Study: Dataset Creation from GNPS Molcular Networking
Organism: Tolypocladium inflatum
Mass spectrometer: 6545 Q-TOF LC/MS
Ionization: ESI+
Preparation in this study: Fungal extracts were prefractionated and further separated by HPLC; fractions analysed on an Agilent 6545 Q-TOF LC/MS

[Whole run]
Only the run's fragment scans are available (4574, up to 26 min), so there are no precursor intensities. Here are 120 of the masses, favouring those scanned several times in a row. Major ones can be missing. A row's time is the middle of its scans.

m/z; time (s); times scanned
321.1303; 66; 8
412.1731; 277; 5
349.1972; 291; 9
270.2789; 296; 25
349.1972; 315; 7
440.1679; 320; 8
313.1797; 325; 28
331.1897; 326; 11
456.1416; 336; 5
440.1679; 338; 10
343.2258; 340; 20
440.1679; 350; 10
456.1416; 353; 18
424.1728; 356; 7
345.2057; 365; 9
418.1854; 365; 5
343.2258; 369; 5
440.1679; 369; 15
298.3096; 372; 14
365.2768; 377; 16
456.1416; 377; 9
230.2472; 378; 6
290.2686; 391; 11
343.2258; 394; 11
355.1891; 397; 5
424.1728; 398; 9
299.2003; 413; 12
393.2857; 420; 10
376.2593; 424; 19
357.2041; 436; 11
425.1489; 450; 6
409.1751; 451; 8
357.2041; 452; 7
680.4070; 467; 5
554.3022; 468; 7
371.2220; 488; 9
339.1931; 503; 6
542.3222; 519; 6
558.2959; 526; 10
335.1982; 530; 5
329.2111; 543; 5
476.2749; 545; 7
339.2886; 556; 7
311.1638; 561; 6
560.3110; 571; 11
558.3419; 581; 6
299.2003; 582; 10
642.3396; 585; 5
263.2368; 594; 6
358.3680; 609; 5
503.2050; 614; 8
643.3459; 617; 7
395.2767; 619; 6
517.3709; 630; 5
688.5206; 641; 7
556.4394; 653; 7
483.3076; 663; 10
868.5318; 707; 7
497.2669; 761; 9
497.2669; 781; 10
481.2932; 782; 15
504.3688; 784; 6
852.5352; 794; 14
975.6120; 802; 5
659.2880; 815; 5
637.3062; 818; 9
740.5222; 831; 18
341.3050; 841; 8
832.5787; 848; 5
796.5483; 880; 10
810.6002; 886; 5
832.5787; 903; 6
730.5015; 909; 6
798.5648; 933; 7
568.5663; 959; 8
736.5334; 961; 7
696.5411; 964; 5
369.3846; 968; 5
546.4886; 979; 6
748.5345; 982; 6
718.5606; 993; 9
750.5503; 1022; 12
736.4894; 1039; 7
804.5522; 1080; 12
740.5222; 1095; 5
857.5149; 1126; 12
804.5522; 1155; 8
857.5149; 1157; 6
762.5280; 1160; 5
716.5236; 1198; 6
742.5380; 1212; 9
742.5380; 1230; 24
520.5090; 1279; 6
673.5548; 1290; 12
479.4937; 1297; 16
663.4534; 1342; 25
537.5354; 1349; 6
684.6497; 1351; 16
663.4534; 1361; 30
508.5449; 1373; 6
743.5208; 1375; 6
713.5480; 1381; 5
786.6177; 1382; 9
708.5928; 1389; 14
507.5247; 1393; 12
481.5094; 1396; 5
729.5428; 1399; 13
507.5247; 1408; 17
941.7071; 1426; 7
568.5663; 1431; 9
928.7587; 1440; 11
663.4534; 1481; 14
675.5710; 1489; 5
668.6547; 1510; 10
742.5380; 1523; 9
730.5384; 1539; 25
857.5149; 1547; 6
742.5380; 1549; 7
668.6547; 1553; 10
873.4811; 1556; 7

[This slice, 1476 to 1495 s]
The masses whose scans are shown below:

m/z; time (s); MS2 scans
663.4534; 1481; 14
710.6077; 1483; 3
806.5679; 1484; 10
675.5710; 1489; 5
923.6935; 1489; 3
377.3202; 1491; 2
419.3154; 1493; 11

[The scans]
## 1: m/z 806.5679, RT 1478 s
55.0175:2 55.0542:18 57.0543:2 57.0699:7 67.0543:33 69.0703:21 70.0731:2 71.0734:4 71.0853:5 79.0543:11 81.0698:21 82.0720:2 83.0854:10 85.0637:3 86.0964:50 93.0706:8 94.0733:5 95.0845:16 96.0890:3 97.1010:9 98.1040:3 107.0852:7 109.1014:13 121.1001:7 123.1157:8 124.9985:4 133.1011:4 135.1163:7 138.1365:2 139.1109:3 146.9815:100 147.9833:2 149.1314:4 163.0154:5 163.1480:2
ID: C44H82NNaO8P+; most likely C44H82NO8P as [M+Na]+. No structure assigned. Estimated probability 0.76. Class: Glycerophospholipids.
Peak assignments: 55.0542 C4H7+; 57.0699 C4H9+; 67.0543 C5H7+; 69.0703 C5H9+; 71.0853 C5H11+; 79.0543 C6H7+; 81.0698 C6H9+; 83.0854 C6H11+; 86.0964 C5H12N+; 93.0706 C7H9+; 97.1010 C7H13+; 107.0852 C8H11+; 109.1014 C8H13+; 135.1163 C10H15+; 146.9815 C2H5NaO4P+

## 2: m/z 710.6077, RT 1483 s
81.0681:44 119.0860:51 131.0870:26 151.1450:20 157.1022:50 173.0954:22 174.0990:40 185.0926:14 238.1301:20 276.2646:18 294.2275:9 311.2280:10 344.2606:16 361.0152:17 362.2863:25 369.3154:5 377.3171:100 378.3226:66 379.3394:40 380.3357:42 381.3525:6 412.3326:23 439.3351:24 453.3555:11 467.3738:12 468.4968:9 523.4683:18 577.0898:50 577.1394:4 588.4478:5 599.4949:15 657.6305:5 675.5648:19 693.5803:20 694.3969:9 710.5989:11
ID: Precursor loses NH3 to 693.5803. Fragments with one fitting formula: 119.0860 C9H11+.

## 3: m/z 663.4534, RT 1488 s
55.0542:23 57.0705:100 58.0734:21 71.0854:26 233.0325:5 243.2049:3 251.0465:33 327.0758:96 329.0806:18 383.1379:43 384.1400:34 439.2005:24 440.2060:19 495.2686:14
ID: The ion is C42H64O4P+. A better scan would help confirm this.

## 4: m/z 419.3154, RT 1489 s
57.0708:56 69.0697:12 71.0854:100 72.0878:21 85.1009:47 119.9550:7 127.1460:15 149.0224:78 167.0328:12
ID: C26H43O4+; most likely C26H42O4 as [M+H]+. No structure assigned. Estimated probability 0.85. Class: Benzene and substituted derivatives. A better scan would help confirm this.
Candidates for C26H42O4 [M+H]+, with the chance of each: Diisononyl phthalate, CC(C)CCCCCCOC(=O)c1ccccc1C(=O)OCCCCCCC(C)C 0.13; Octyl decyl phthalate, CCCCCCCCCCOC(=O)c1ccccc1C(=O)OCCCCCCCC 0.05; CC(C)CCCCCCCOC(=O)c1ccccc1C(=O)OCCCCCC(C)C 0.04; 2-O-(8-methylnonyl) 1-O-octyl benzene-1,2-dicarboxylate, CCCCCCCCOC(=O)c1ccccc1C(=O)OCCCCCCCC(C)C 0.03; Dinonyl phthalate, CCCCCCCCCOC(=O)c1ccccc1C(=O)OCCCCCCCCC 0.03; none of these 0.72
Peak assignments: 57.0708 C4H9+; 69.0697 C5H9+; 71.0854 C5H11+; 85.1009 C6H13+; 149.0224 C8H5O3+

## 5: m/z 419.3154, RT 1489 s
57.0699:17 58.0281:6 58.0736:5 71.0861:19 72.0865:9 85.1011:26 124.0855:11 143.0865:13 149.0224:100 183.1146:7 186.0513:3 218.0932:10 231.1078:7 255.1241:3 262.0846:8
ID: The ion is C26H43O4+. A better scan would help confirm this.

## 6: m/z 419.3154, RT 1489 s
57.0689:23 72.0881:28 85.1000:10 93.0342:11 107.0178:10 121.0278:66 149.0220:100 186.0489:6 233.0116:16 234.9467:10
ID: The ion is C26H43O4+. A better scan would help confirm this.

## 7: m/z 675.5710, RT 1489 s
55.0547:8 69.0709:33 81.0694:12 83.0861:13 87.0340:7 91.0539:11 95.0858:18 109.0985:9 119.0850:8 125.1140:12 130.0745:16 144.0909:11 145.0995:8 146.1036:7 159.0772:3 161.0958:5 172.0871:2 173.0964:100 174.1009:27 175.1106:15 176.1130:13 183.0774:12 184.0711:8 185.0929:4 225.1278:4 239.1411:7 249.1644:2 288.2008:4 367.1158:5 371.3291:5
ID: Fragments with one fitting formula: 95.0858 C7H11+, 91.0539 C7H7+, 55.0547 C4H7+.

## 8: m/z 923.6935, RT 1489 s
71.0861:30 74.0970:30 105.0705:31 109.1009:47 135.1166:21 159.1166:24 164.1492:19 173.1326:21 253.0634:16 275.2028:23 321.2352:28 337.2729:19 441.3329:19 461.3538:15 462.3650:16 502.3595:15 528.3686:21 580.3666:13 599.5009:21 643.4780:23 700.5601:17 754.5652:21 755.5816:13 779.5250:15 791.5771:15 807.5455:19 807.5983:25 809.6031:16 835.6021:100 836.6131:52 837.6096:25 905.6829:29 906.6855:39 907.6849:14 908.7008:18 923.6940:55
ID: Precursor loses H2O to 905.6829. Fragments with one fitting formula: 173.1326 C13H17+, 159.1166 C12H15+, 135.1166 C10H15+, 109.1009 C8H13+.

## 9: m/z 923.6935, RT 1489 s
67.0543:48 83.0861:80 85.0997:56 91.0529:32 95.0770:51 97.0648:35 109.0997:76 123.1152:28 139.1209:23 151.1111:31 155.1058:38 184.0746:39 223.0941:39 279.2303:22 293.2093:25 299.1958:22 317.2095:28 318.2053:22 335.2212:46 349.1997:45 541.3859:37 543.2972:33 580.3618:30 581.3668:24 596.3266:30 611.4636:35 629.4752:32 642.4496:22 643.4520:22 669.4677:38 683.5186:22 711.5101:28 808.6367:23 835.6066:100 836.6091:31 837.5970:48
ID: Fragments with one fitting formula: 97.0648 C6H9O+, 67.0543 C5H7+.

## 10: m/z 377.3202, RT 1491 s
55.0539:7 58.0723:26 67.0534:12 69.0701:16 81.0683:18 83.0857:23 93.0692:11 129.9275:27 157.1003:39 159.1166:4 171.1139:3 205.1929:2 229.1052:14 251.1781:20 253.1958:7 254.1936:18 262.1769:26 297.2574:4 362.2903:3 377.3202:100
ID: Ion formula probably C28H41+. A better scan would help confirm this.

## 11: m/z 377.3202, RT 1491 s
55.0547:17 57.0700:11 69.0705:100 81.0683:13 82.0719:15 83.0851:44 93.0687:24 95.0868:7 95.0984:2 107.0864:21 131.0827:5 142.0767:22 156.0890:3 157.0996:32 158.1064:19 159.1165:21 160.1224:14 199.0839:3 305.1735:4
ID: Ion formula probably C28H41+. A better scan would help confirm this. Estimated probability 0.89.
Peak assignments: 55.0547 C4H7+; 57.0700 C4H9+; 69.0705 C5H9+; 83.0851 C6H11+; 107.0864 C8H11+; 159.1165 C12H15+

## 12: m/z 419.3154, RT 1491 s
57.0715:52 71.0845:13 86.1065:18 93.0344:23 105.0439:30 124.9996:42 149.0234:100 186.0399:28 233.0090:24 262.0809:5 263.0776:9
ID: C26H43O4+; most likely C26H42O4 as [M+H]+. No structure assigned. Much of the strong signal is not assigned to this ion.

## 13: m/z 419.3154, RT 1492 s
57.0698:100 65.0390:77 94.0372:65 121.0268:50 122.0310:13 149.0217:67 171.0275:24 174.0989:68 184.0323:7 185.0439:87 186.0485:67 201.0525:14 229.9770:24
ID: C26H43O4+; most likely C26H42O4 as [M+H]+. No structure assigned. Much of the strong signal is not assigned to this ion.

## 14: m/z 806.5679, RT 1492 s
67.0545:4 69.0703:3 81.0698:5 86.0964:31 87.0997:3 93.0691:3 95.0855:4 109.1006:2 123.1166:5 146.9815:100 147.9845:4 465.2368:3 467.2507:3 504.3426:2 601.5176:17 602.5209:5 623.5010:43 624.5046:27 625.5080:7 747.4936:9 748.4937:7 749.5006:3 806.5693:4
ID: Ion formula probably C44H82NNaO8P+. Estimated probability 0.88. Class: Glycerophospholipids.
Peak assignments: 81.0698 C6H9+; 86.0964 C5H12N+; 123.1166 C9H15+; 146.9815 C2H5NaO4P+; 747.4936 C41H73NaO8P+ loss of C3H9N; 806.5693 precursor

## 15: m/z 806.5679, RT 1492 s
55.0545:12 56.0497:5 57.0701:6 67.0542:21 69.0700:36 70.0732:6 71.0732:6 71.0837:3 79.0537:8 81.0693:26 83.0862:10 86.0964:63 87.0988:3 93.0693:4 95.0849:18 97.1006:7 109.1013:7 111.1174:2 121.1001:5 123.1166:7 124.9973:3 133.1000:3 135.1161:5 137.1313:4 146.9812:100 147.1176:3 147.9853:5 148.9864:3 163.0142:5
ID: C44H82NNaO8P+; most likely C44H82NO8P as [M+Na]+. No structure assigned. Estimated probability 0.77. Class: Glycerophospholipids.
Peak assignments: 55.0545 C4H7+; 56.0497 C3H6N+; 57.0701 C4H9+; 67.0542 C5H7+; 69.0700 C5H9+; 79.0537 C6H7+; 81.0693 C6H9+; 83.0862 C6H11+; 86.0964 C5H12N+; 95.0849 C7H11+; 97.1006 C7H13+; 109.1013 C8H13+; 123.1166 C9H15+; 135.1161 C10H15+; 146.9812 C2H5NaO4P+

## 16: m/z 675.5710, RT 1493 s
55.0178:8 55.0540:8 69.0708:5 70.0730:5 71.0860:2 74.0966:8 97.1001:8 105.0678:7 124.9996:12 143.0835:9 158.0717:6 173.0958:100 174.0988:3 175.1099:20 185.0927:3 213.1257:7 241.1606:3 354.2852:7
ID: Fragments with one fitting formula: 173.0958 C12H13O+, 158.0717 C9H8N3+, 74.0966 C4H12N+, 55.0540 C4H7+, 55.0178 C3H3O+.

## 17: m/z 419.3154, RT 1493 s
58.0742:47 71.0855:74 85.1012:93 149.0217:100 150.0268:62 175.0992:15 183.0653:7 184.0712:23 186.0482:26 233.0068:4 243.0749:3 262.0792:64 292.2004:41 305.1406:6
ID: C26H43O4+; most likely C26H42O4 as [M+H]+. No structure assigned. Much of the strong signal is not assigned to this ion.

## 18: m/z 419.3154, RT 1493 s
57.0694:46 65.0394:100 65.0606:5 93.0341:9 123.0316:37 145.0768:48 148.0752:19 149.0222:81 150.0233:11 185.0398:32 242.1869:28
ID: C26H43O4+; most likely C26H42O4 as [M+H]+. No structure assigned.

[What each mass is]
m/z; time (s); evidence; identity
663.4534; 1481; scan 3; probably C42H64O4P+
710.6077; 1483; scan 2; no label
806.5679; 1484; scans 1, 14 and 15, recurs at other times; probably C44H82NO8P [M+Na]+ (perhaps background, or a peak's tail)
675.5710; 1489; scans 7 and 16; no label
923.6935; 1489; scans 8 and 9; no label
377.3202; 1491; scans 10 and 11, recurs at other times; tentatively C28H41+ (perhaps background, or a peak's tail)
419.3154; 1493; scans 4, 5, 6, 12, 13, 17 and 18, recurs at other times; probably C26H42O4 [M+H]+ (perhaps background, or a peak's tail)